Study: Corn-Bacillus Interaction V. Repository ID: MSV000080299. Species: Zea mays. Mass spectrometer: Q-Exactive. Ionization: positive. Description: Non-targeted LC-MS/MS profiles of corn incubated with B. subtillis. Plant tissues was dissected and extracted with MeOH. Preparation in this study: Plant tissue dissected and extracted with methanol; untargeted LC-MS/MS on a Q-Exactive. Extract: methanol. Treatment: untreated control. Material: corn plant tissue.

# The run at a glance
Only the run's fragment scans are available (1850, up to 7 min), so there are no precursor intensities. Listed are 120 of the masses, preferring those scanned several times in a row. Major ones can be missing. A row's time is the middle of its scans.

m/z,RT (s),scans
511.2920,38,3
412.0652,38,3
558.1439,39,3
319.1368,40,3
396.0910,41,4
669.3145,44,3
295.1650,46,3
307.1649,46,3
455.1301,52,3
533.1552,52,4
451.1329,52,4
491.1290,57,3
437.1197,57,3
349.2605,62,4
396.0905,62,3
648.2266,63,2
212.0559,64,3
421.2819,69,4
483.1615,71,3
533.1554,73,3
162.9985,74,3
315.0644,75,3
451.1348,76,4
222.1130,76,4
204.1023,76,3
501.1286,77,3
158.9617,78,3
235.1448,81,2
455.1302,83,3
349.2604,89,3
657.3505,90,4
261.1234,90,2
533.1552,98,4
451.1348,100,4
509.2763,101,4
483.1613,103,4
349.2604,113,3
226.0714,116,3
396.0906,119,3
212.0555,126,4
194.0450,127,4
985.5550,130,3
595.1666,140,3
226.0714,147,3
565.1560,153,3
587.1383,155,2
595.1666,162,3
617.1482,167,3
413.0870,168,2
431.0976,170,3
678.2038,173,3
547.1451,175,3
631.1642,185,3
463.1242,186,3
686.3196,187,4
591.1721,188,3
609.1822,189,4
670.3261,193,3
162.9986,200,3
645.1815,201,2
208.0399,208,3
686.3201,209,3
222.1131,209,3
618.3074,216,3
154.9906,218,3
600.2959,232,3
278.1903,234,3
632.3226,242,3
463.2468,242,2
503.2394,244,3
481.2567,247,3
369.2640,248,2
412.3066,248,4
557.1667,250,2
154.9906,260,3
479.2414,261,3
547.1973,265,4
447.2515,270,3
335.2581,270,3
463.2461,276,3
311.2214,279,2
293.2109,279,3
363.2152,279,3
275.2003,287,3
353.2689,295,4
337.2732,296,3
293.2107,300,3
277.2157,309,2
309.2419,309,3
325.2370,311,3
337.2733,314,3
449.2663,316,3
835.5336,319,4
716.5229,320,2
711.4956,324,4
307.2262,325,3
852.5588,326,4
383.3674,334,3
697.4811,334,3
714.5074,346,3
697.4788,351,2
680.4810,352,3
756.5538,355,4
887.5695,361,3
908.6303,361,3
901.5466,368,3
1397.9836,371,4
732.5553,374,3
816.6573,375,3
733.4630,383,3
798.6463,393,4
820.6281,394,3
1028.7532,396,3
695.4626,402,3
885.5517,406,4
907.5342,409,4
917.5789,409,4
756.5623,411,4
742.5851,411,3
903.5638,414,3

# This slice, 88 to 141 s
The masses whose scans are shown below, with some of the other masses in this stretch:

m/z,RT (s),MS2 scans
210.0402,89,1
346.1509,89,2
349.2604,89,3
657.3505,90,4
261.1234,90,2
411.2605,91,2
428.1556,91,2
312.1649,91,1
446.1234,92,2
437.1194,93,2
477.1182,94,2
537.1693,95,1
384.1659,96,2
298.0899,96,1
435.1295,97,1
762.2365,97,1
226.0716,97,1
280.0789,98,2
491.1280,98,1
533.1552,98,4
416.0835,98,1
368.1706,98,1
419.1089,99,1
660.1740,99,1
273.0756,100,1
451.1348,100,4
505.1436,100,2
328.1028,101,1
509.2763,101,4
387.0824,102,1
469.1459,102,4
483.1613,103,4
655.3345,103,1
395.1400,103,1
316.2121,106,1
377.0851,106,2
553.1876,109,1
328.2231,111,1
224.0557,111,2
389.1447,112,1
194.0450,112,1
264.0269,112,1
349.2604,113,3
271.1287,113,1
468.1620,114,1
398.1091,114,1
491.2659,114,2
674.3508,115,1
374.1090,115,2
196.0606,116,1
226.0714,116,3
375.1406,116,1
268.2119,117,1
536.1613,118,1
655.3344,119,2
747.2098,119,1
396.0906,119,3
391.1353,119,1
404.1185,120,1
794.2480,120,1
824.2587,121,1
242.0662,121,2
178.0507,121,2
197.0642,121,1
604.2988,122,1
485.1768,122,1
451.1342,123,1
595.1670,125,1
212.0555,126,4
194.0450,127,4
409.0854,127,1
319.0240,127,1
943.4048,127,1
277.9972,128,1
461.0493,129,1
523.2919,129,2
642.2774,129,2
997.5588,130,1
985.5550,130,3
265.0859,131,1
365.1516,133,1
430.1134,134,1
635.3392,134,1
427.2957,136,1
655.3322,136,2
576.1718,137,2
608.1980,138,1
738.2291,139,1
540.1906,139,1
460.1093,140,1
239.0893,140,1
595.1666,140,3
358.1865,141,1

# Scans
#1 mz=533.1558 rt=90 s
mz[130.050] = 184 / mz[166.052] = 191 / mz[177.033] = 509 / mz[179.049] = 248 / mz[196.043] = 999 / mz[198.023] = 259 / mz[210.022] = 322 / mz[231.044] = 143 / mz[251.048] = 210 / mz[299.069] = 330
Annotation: Likely formula C20H28N4O11S ([M+H]+, ion C20H29N4O11S+). (p = 0.80). Class: Carboxylic acids and derivatives.
Annotated peaks: m/z 130.050 C5H8NO3+; m/z 196.043 C9H10NO2S+; m/z 198.023 C8H8NO3S+; m/z 210.022 C9H8NO3S+; m/z 299.069 C12H15N2O5S+

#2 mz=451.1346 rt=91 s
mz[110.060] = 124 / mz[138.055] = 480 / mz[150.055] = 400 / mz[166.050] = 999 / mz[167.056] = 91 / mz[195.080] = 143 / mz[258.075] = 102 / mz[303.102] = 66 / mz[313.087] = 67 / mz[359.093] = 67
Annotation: Likely formula C10H11NO5 ([2M+H]+, ion C20H23N2O10+). This ion alone may not settle the call. (p = 0.72).
Annotated peaks: m/z 110.060 C6H8NO+; m/z 138.055 C7H8NO2+; m/z 150.055 C8H8NO2+; m/z 166.050 C8H8NO3+; m/z 195.080 C14H11O+; m/z 258.075 C14H12NO4+ (loss of C6H11NO6); m/z 313.087 C9H17N2O10+ (loss of C11H6)

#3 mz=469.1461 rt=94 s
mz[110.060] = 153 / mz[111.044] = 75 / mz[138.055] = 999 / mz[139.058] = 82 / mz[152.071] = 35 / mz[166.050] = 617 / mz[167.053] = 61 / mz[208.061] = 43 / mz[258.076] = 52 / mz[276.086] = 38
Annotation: Likely metal adduct ion. (p = 0.52)

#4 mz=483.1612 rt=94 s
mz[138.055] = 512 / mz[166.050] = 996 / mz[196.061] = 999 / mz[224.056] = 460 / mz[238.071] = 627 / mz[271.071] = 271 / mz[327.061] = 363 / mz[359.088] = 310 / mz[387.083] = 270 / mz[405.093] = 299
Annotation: Unknown.

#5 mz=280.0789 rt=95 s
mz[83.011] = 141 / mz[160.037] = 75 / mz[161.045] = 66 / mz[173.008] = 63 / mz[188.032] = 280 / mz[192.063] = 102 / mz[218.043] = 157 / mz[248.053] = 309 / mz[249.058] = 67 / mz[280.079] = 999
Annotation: Tentative composition C11H15NNaO6+. A better scan would help confirm this. (p = 0.75).
Annotated peaks: m/z 83.011 C2H4NaO2+ (loss of C9H11NO4); m/z 160.037 C7H7NNaO2+ (loss of C4H8O4); m/z 161.045 C6H9O5+ (loss of C5H6NNaO); m/z 173.008 C6H5O6+ (loss of C5H10NNa); m/z 188.032 C8H7NNaO3+ (loss of C3H8O3); m/z 192.063 C8H11NNaO3+ (loss of C3H4O3); m/z 218.043 C9H9NNaO4+ (loss of C2H6O2); m/z 248.053 C10H11NNaO5+ (loss of CH4O); m/z 280.079 C11H15NNaO6+ precursor

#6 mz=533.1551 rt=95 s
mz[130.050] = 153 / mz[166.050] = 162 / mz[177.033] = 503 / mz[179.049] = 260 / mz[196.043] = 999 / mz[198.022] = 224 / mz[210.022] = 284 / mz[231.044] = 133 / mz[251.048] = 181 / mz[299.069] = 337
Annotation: Likely formula C20H28N4O11S ([M+H]+, ion C20H29N4O11S+). (p = 0.81). Class: Carboxylic acids and derivatives.
Annotated peaks: m/z 130.050 C5H8NO3+; m/z 166.050 C8H8NO3+; m/z 196.043 C9H10NO2S+; m/z 198.022 C8H8NO3S+; m/z 210.022 C9H8NO3S+; m/z 299.069 C12H15N2O5S+

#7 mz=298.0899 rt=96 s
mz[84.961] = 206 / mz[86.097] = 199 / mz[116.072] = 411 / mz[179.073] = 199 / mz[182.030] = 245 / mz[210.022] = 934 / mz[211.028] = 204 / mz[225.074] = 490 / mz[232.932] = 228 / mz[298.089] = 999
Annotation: Tentative composition C11H17NNaO7+. This ion alone may not settle the call. Some main peaks are unassigned, so the spectrum may be mixed.

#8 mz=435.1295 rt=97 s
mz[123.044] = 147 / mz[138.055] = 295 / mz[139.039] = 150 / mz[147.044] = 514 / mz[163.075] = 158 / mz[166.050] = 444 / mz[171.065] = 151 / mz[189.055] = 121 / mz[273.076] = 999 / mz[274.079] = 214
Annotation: Likely formula C21H22O10 ([M+H]+, ion C21H23O10+). (p = 0.86).
Annotated peaks: m/z 123.044 C7H7O2+; m/z 139.039 C7H7O3+; m/z 147.044 C9H7O2+; m/z 163.075 C10H11O2+; m/z 171.065 C8H11O4+; m/z 189.055 C11H9O3+; m/z 273.076 C15H13O5+ (loss of C6H10O5)

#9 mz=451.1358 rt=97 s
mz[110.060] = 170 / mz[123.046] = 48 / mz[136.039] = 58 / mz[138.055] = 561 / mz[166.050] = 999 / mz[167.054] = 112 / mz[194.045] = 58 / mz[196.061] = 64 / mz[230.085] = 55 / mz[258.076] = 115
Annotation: [2M+H]+ of C10H11NO5; best candidate, uncertain: HDMBOA, COc1ccc2c(c1)OC(O)C(=O)N2OC. This ion alone may not settle the call. (p = 0.56).
Annotated peaks: m/z 110.060 C6H8NO+; m/z 136.039 C7H6NO2+; m/z 138.055 C7H8NO2+; m/z 166.050 C8H8NO3+; m/z 194.045 C9H8NO4+; m/z 196.061 C9H10NO4+; m/z 258.076 C14H12NO4+ (loss of C6H11NO6)

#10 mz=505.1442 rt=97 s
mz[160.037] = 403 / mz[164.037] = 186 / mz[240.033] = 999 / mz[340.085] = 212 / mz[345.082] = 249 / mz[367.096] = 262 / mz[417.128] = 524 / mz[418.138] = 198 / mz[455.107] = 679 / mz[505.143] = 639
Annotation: Not annotated.

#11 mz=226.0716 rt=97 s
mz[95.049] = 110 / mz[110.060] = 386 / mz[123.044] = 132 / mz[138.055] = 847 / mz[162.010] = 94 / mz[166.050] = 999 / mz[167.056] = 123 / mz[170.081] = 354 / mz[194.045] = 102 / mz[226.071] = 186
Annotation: Appears at about the same time as scan 9, and the two masses fit one molecule, C10H11NO5, as [2M+H]+ there and [M+H]+ here. [M+H]+ of C10H11NO5; best candidate, uncertain: HDMBOA, COc1ccc2c(c1)OC(O)C(=O)N2OC. (p = 0.61).
Annotated peaks: m/z 95.049 C6H7O+ (loss of C4H5NO4); m/z 110.060 C6H8NO+ (loss of C4H4O4); m/z 123.044 C7H7O2+ (loss of C3H5NO3); m/z 138.055 C7H8NO2+ (loss of C3H4O3); m/z 166.050 C8H8NO3+ (loss of C2H4O2); m/z 170.081 C8H12NO3+ (loss of C2O2); m/z 194.045 C9H8NO4+ (loss of CH4O); m/z 226.071 C10H12NO5+ precursor
Ranked candidates for C10H11NO5 [M+H]+: HDMBOA, COc1ccc2c(c1)OC(O)C(=O)N2OC: 0.61; 4-hydroxy-2,7-dimethoxy-1,4-benzoxazin-3-one, COc1ccc2c(c1)OC(OC)C(=O)N2O: 0.04; COC(=O)C(=O)Nc1cc(OC)ccc1O (in silico): 0.03; other: 0.32

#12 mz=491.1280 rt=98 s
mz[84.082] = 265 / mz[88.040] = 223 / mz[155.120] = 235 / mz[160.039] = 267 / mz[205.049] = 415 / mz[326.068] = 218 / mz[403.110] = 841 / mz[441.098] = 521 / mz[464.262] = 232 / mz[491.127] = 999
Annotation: Small ions: 88.040 C3H6NO2+, 84.082 C5H10N+.

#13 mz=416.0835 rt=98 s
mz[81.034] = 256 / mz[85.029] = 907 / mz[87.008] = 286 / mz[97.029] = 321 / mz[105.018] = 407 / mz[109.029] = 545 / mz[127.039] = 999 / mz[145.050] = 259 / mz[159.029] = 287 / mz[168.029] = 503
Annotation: Likely formula C16H17NO12 ([M+H]+, ion C16H18NO12+). (p = 0.81).
Annotated peaks: m/z 81.034 C5H5O+; m/z 85.029 C4H5O2+; m/z 87.008 C3H3O3+; m/z 97.029 C5H5O2+; m/z 105.018 C3H5O4+; m/z 109.029 C6H5O2+; m/z 127.039 C6H7O3+; m/z 145.050 C6H9O4+; m/z 159.029 C6H7O5+; m/z 168.029 C7H6NO4+

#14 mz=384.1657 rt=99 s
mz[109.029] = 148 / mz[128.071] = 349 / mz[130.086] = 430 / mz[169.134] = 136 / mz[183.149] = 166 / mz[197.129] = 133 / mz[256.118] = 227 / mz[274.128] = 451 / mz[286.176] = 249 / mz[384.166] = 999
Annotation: Tentative composition C18H26NO8+. (p = 0.63).
Annotated peaks: m/z 109.029 C6H5O2+; m/z 128.071 C6H10NO2+; m/z 130.086 C6H12NO2+; m/z 256.118 C12H18NO5+ (loss of C6H8O3); m/z 274.128 C12H20NO6+ (loss of C6H6O2); m/z 384.166 C18H26NO8+ precursor

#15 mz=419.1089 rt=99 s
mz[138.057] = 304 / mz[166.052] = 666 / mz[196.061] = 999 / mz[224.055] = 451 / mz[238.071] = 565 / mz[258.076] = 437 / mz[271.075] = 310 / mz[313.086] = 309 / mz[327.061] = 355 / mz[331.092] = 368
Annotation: Reads as calcium adduct ion (CaC15H25NO10+). (p = 0.70)

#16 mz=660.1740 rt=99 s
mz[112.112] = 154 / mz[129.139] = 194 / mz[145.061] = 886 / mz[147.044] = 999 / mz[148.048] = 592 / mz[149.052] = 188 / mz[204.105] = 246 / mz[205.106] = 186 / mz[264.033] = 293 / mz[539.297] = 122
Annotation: Likely formula C26H33N3O15S ([M+H]+, ion C26H34N3O15S+). (p = 0.79). Class: Carboxylic acids and derivatives. A better scan would help confirm this.
Annotated peaks: m/z 112.112 C7H14N+; m/z 129.139 C7H17N2+; m/z 145.061 C5H9N2O3+; m/z 147.044 C9H7O2+; m/z 204.105 C9H18NO2S+

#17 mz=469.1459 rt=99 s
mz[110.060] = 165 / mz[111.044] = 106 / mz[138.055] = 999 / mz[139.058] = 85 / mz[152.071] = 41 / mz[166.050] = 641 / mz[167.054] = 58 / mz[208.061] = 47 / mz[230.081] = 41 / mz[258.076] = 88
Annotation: Likely metal adduct ion. (p = 0.52)

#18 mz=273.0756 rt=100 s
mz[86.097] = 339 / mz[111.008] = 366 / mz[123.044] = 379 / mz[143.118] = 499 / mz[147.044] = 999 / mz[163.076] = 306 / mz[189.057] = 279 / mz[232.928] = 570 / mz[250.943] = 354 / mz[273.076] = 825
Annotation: Small ions: 111.008 C5H3O3+, 86.097 C5H12N+.

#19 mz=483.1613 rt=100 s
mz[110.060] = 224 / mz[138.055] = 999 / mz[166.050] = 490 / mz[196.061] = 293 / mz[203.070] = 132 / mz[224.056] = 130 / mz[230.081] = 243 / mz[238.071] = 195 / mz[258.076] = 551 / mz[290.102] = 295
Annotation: Tentative composition C21H27N2O11+. (p = 0.62).
Annotated peaks: m/z 110.060 C6H8NO+; m/z 138.055 C7H8NO2+; m/z 166.050 C8H8NO3+; m/z 196.061 C9H10NO4+; m/z 203.070 C12H11O3+; m/z 224.056 C10H10NO5+; m/z 230.081 C13H12NO3+; m/z 238.071 C11H12NO5+; m/z 258.076 C14H12NO4+; m/z 290.102 C15H16NO5+ (loss of C6H11NO6)

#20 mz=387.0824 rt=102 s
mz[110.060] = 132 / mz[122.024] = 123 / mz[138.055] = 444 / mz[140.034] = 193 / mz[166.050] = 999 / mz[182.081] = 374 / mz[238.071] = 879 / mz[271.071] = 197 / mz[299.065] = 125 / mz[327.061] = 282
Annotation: Tentative composition C18H15N2O8+. This ion alone may not settle the call. (p = 0.72).
Annotated peaks: m/z 110.060 C6H8NO+; m/z 122.024 C6H4NO2+; m/z 138.055 C7H8NO2+; m/z 140.034 C6H6NO3+; m/z 166.050 C8H8NO3+; m/z 271.071 C14H11N2O4+ (loss of C4H4O4); m/z 299.065 C15H11N2O5+ (loss of C3H4O3); m/z 327.061 C16H11N2O6+ (loss of C2H4O2)

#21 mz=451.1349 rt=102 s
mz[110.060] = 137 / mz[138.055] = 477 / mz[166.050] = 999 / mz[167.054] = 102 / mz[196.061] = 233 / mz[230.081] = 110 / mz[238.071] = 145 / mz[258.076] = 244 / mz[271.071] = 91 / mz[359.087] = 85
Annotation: Tentative composition C20H23N2O10+. (p = 0.59).
Annotated peaks: m/z 110.060 C6H8NO+; m/z 138.055 C7H8NO2+; m/z 166.050 C8H8NO3+; m/z 196.061 C9H10NO4+; m/z 230.081 C13H12NO3+; m/z 238.071 C11H12NO5+; m/z 258.076 C14H12NO4+ (loss of C6H11NO6); m/z 271.071 C14H11N2O4+ (loss of C6H12O6); m/z 359.087 C17H15N2O7+ (loss of C3H8O3)

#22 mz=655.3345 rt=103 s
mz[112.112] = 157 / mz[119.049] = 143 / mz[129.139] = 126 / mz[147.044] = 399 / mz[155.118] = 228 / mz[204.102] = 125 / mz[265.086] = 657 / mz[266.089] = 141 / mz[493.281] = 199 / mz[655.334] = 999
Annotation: Likely formula C34H46N4O9 ([M+H]+, ion C34H47N4O9+). (p = 0.77).
Annotated peaks: m/z 112.112 C7H14N+; m/z 119.049 C8H7O+; m/z 129.139 C7H17N2+; m/z 147.044 C9H7O2+; m/z 155.118 C8H15N2O+; m/z 204.102 C12H14NO2+; m/z 265.086 C17H13O3+; m/z 493.281 C28H37N4O4+ (loss of C6H10O5); m/z 655.334 C34H47N4O9+ precursor

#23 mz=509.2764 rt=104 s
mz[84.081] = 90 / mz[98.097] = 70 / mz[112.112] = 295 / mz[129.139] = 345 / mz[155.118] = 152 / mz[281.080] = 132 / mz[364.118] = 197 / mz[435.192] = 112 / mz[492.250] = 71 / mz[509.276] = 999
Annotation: Likely formula C28H36N4O5 ([M+H]+, ion C28H37N4O5+). (p = 0.81).
Annotated peaks: m/z 84.081 C5H10N+; m/z 98.097 C6H12N+; m/z 112.112 C7H14N+; m/z 129.139 C7H17N2+; m/z 155.118 C8H15N2O+; m/z 281.080 C17H13O4+; m/z 364.118 C21H18NO5+ (loss of C7H19N3); m/z 435.192 C25H27N2O5+ (loss of C3H10N2); m/z 492.250 C28H34N3O5+ (loss of NH3); m/z 509.276 C28H37N4O5+ precursor

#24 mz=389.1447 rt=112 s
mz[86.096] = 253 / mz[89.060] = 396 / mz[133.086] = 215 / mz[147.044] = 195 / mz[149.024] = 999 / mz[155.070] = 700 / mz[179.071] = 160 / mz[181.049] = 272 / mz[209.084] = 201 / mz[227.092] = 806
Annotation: Losses from the precursor: C6H10O5 to 227.092. Small ions: 89.060 C4H9O2+, 86.096 C5H12N+.

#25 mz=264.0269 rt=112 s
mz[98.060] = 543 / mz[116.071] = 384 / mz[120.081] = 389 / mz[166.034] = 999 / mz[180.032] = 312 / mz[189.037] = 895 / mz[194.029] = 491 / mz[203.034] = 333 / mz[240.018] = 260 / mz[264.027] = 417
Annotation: Small ions: 116.071 C5H10NO2+.

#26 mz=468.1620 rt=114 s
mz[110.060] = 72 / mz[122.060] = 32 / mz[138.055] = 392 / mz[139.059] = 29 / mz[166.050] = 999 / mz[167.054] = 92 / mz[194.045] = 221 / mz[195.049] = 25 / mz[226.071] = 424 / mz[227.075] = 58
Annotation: [2M+NH4]+ of C10H11NO5; best candidate, uncertain: HDMBOA, COc1ccc2c(c1)OC(O)C(=O)N2OC. This ion alone may not settle the call. (p = 0.61).
Annotated peaks: m/z 110.060 C6H8NO+; m/z 138.055 C7H8NO2+; m/z 166.050 C8H8NO3+; m/z 194.045 C9H8NO4+; m/z 226.071 C10H12NO5+

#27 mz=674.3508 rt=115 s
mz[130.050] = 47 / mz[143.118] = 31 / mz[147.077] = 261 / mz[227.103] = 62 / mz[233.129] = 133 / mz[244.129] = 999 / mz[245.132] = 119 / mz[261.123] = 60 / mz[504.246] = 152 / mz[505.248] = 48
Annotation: [M+H]+ of C32H47N7O9; a weak lead is CC(N)C(=O)NC(C(=O)N1CCCC1C(=O)NC(Cc1ccc(O)cc1)C(=O)N1CCCC1C(=O)NC(CCC(N)=O)C(=O)O)C(C)C or something close to it. (p = 0.51).
Annotated peaks: m/z 130.050 C5H8NO3+; m/z 147.077 C5H11N2O3+; m/z 233.129 C13H17N2O2+; m/z 261.123 C14H17N2O3+; m/z 504.246 C24H34N5O7+ (loss of C8H14N2O2)

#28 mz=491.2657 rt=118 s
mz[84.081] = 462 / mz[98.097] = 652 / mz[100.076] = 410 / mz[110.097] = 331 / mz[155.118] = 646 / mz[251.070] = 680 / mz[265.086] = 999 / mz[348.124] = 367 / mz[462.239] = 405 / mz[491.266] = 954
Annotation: Likely formula C28H34N4O4 ([M+H]+, ion C28H35N4O4+). A better scan would help confirm this. (p = 0.86).
Annotated peaks: m/z 84.081 C5H10N+; m/z 98.097 C6H12N+; m/z 100.076 C5H10NO+; m/z 110.097 C7H12N+; m/z 155.118 C8H15N2O+; m/z 251.070 C16H11O3+; m/z 265.086 C17H13O3+; m/z 348.124 C21H18NO4+ (loss of C7H17N3); m/z 462.239 C27H32N3O4+ (loss of CH3N); m/z 491.266 C28H35N4O4+ precursor

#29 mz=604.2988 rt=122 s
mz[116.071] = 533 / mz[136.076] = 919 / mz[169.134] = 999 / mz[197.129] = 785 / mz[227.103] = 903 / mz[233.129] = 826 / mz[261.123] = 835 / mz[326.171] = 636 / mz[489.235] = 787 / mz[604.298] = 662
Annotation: Likely beta-casochemotide-1, CC(C)C(NC(=O)C1CCCN1C(=O)C(N)Cc1ccc(O)cc1)C(=O)NC(CCC(=O)O)C(=O)N1CCCC1C(=O)O or a close isomer (C29H41N5O9, [M+H]+). (p = 0.78).
Annotated peaks: m/z 116.071 C5H10NO2+; m/z 136.076 C8H10NO+; m/z 169.134 C9H17N2O+; m/z 197.129 C10H17N2O2+; m/z 227.103 C10H15N2O4+; m/z 233.129 C13H17N2O2+; m/z 261.123 C14H17N2O3+; m/z 326.171 C15H24N3O5+; m/z 489.235 C24H33N4O7+ (loss of C5H9NO2); m/z 604.298 C29H42N5O9+ precursor

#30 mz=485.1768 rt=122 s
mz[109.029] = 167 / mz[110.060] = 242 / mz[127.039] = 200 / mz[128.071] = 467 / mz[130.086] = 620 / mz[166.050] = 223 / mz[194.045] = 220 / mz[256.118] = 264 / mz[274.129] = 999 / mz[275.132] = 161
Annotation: Formula candidates: C21H29N2O11+, score 0.18.

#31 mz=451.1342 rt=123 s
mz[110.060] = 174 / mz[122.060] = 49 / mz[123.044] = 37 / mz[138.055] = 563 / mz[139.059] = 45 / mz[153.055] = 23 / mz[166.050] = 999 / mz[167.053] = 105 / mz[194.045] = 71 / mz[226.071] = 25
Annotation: Tentative composition C20H23N2O10+. (p = 0.72).
Annotated peaks: m/z 110.060 C6H8NO+; m/z 122.060 C7H8NO+; m/z 138.055 C7H8NO2+; m/z 166.050 C8H8NO3+; m/z 194.045 C9H8NO4+

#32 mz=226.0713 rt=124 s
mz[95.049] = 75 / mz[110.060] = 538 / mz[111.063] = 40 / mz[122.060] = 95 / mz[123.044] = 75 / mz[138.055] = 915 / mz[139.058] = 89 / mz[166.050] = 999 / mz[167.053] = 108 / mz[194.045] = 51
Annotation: Elutes with scan 26, and the two masses fit one molecule, C10H11NO5, as [2M+NH4]+ there and [M+H]+ here. [M+H]+ of C10H11NO5. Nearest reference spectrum HDMBOA, COc1ccc2c(c1)OC(O)C(=O)N2OC; the fit is partial, so an isomer is as likely.
Annotated peaks: m/z 110.060 C6H8NO+ (loss of C4H4O4); m/z 122.060 C7H8NO+ (loss of C3H4O4); m/z 138.055 C7H8NO2+ (loss of C3H4O3); m/z 166.050 C8H8NO3+ (loss of C2H4O2)

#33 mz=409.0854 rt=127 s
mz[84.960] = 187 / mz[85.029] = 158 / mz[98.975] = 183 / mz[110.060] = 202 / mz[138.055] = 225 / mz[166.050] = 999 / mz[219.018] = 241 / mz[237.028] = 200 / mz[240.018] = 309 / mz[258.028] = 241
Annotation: Formula candidates: C21H17N2O5S+, score 0.19. Small ions: 85.029 C4H5O2+.

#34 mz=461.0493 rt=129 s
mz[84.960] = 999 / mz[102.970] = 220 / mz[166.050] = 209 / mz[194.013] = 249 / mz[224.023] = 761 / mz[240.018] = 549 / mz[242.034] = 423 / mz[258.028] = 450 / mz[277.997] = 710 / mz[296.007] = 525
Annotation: No annotation.

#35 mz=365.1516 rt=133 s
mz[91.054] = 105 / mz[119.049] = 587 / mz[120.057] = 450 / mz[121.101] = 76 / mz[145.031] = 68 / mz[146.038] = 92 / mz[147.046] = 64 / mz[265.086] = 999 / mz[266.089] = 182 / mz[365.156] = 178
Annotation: Small ions: 121.101 C9H13+, 91.054 C7H7+.

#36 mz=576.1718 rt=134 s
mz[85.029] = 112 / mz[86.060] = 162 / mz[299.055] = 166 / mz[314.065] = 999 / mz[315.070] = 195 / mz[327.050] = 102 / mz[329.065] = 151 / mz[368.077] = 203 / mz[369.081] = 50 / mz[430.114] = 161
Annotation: Tentative composition C27H30NO13+. This ion alone may not settle the call. (p = 0.64).
Annotated peaks: m/z 85.029 C4H5O2+; m/z 86.060 C4H8NO+; m/z 299.055 C16H11O6+; m/z 314.065 C16H12NO6+; m/z 327.050 C17H11O7+; m/z 329.065 C17H13O7+; m/z 368.077 C19H14NO7+; m/z 430.114 C21H20NO9+ (loss of C6H10O4)

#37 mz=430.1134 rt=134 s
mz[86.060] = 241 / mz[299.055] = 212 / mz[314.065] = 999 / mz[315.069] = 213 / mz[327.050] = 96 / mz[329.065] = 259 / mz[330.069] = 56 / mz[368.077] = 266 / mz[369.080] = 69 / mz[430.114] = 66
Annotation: Likely formula C21H19NO9 ([M+H]+, ion C21H20NO9+). (p = 0.71).
Annotated peaks: m/z 86.060 C4H8NO+; m/z 299.055 C16H11O6+ (loss of C5H9NO3); m/z 314.065 C16H12NO6+ (loss of C5H8O3); m/z 327.050 C17H11O7+ (loss of C4H9NO2); m/z 329.065 C17H13O7+ (loss of C4H7NO2); m/z 368.077 C19H14NO7+ (loss of C2H6O2); m/z 430.114 C21H20NO9+ precursor

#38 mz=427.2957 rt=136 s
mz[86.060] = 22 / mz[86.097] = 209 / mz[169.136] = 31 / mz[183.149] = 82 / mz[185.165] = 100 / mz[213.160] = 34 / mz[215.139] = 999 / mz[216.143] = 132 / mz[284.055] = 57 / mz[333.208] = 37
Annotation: Formula candidates: C26H39N2O3+, score 0.45. Small ions: 86.097 C5H12N+.

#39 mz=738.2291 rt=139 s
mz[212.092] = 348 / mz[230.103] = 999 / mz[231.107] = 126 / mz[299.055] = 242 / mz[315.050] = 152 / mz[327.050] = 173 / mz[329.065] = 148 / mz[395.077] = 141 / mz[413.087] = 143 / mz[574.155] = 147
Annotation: Likely formula C33H39NO18 ([M+H]+, ion C33H40NO18+). (p = 0.80).
Annotated peaks: m/z 212.092 C10H14NO4+; m/z 230.103 C10H16NO5+; m/z 299.055 C16H11O6+; m/z 315.050 C16H11O7+; m/z 327.050 C17H11O7+; m/z 329.065 C17H13O7+; m/z 395.077 C21H15O8+; m/z 413.087 C21H17O9+; m/z 574.155 C27H28NO13+ (loss of C6H12O5)

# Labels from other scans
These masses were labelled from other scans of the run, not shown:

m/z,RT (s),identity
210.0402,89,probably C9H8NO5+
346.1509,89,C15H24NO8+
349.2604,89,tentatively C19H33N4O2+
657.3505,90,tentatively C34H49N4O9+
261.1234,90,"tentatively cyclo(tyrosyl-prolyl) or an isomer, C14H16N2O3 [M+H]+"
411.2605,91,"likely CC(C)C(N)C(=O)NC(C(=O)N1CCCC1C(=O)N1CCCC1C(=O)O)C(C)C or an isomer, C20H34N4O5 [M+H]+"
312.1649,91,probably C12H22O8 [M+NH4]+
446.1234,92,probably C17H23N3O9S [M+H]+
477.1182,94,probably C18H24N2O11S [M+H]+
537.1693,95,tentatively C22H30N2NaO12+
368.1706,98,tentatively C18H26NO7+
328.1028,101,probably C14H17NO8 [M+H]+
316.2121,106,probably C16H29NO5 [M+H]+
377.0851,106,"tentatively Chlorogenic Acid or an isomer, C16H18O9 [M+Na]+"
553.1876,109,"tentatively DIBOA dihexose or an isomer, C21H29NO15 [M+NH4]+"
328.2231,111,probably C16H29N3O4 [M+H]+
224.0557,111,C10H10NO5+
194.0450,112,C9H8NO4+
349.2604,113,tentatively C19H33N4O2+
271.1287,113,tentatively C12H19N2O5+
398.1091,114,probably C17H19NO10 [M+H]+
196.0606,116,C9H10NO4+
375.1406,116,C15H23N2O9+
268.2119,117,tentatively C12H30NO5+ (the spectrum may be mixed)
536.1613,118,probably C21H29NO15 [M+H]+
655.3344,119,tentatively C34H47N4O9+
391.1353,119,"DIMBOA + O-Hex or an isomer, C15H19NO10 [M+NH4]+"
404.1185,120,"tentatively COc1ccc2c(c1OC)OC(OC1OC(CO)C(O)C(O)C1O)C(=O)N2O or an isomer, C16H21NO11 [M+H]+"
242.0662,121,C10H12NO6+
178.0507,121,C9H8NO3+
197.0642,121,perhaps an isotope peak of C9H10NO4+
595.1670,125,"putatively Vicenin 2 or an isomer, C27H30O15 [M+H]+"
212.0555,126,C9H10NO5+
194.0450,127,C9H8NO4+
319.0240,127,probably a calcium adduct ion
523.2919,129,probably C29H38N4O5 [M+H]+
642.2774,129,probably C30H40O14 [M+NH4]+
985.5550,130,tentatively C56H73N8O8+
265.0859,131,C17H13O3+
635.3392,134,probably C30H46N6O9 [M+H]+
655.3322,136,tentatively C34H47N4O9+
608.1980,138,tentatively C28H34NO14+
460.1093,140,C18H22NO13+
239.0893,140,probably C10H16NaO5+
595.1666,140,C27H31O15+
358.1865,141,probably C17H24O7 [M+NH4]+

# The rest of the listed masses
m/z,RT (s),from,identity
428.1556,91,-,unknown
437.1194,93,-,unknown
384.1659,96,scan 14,tentatively C18H26NO8+
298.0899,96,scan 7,tentatively C11H17NNaO7+ (the spectrum may be mixed)
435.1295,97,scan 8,probably C21H22O10 [M+H]+
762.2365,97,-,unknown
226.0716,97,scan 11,"tentatively HDMBOA, C10H11NO5 [M+H]+"
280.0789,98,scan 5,tentatively C11H15NNaO6+
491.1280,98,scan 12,unknown
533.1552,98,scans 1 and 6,probably C20H28N4O11S [M+H]+
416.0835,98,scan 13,probably C16H17NO12 [M+H]+
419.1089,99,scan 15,probably a calcium adduct ion
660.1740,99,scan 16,probably C26H33N3O15S [M+H]+
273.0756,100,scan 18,unknown
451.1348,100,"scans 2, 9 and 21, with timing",probably [2M+H]+ of the molecule that gives 226.0716 (tentatively HDMBOA)
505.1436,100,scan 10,unknown
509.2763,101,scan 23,probably C28H36N4O5 [M+H]+
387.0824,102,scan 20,tentatively C18H15N2O8+
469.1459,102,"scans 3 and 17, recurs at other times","probably a metal adduct ion (perhaps background, or a peak's tail)"
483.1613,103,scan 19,tentatively C21H27N2O11+
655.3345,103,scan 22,probably C34H46N4O9 [M+H]+
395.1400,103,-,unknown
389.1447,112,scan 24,unknown
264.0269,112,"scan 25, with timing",probably [M+K]+ of the molecule that gives 226.0714 (tentatively HDMBOA or an isomer)
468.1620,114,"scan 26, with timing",probably [2M+NH4]+ of the molecule that gives 226.0714 (tentatively HDMBOA or an isomer)
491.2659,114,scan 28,probably C28H34N4O4 [M+H]+
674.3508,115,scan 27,"tentatively CC(N)C(=O)NC(C(=O)N1CCCC1C(=O)NC(Cc1ccc(O)cc1)C(=O)N1CCCC1C(=O)NC(CCC(N)=O)C(=O)O)C(C)C or an isomer, C32H47N7O9 [M+H]+"
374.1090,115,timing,probably [M+H]+ of the molecule that gives 391.1353 (DIMBOA + O-Hex or an isomer)
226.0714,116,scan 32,"tentatively HDMBOA or an isomer, C10H11NO5 [M+H]+"
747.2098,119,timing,probably [2M+H]+ of the molecule that gives 391.1353 (DIMBOA + O-Hex or an isomer)
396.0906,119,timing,probably [M+Na]+ of the molecule that gives 391.1353 (DIMBOA + O-Hex or an isomer)
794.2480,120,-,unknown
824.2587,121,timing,probably [2M+NH4]+ of the molecule that gives 404.1185 (C16H21NO11)
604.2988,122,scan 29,"likely beta-casochemotide-1 or an isomer, C29H41N5O9 [M+H]+"
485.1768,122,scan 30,unknown
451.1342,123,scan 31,tentatively C20H23N2O10+
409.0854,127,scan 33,unknown
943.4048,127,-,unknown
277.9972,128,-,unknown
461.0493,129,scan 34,unknown
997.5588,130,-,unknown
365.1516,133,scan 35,unknown
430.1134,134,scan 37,probably C21H19NO9 [M+H]+
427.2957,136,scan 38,unknown
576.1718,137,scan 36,tentatively C27H30NO13+
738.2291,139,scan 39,probably C33H39NO18 [M+H]+
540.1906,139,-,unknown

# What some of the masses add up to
- At 97 s, 2 masses probably come from one molecule, tentatively HDMBOA (C10H11NO5): 226.0716 [M+H]+ and 451.1348 [2M+H]+.
- At 116 s, 3 masses probably come from one molecule, tentatively HDMBOA or an isomer (C10H11NO5): 226.0714 [M+H]+, 264.0269 [M+K]+ and 468.1620 [2M+NH4]+.
- At 119 s, 4 masses probably come from one molecule, DIMBOA + O-Hex or an isomer (C15H19NO10): 391.1353 [M+NH4]+, 374.1090 [M+H]+, 396.0906 [M+Na]+ and 747.2098 [2M+H]+.
- At 120 s, 2 masses probably come from one molecule, tentatively COc1ccc2c(c1OC)OC(OC1OC(CO)C(O)C(O)C1O)C(=O)N2O or an isomer (C16H21NO11): 404.1185 [M+H]+ and 824.2587 [2M+NH4]+.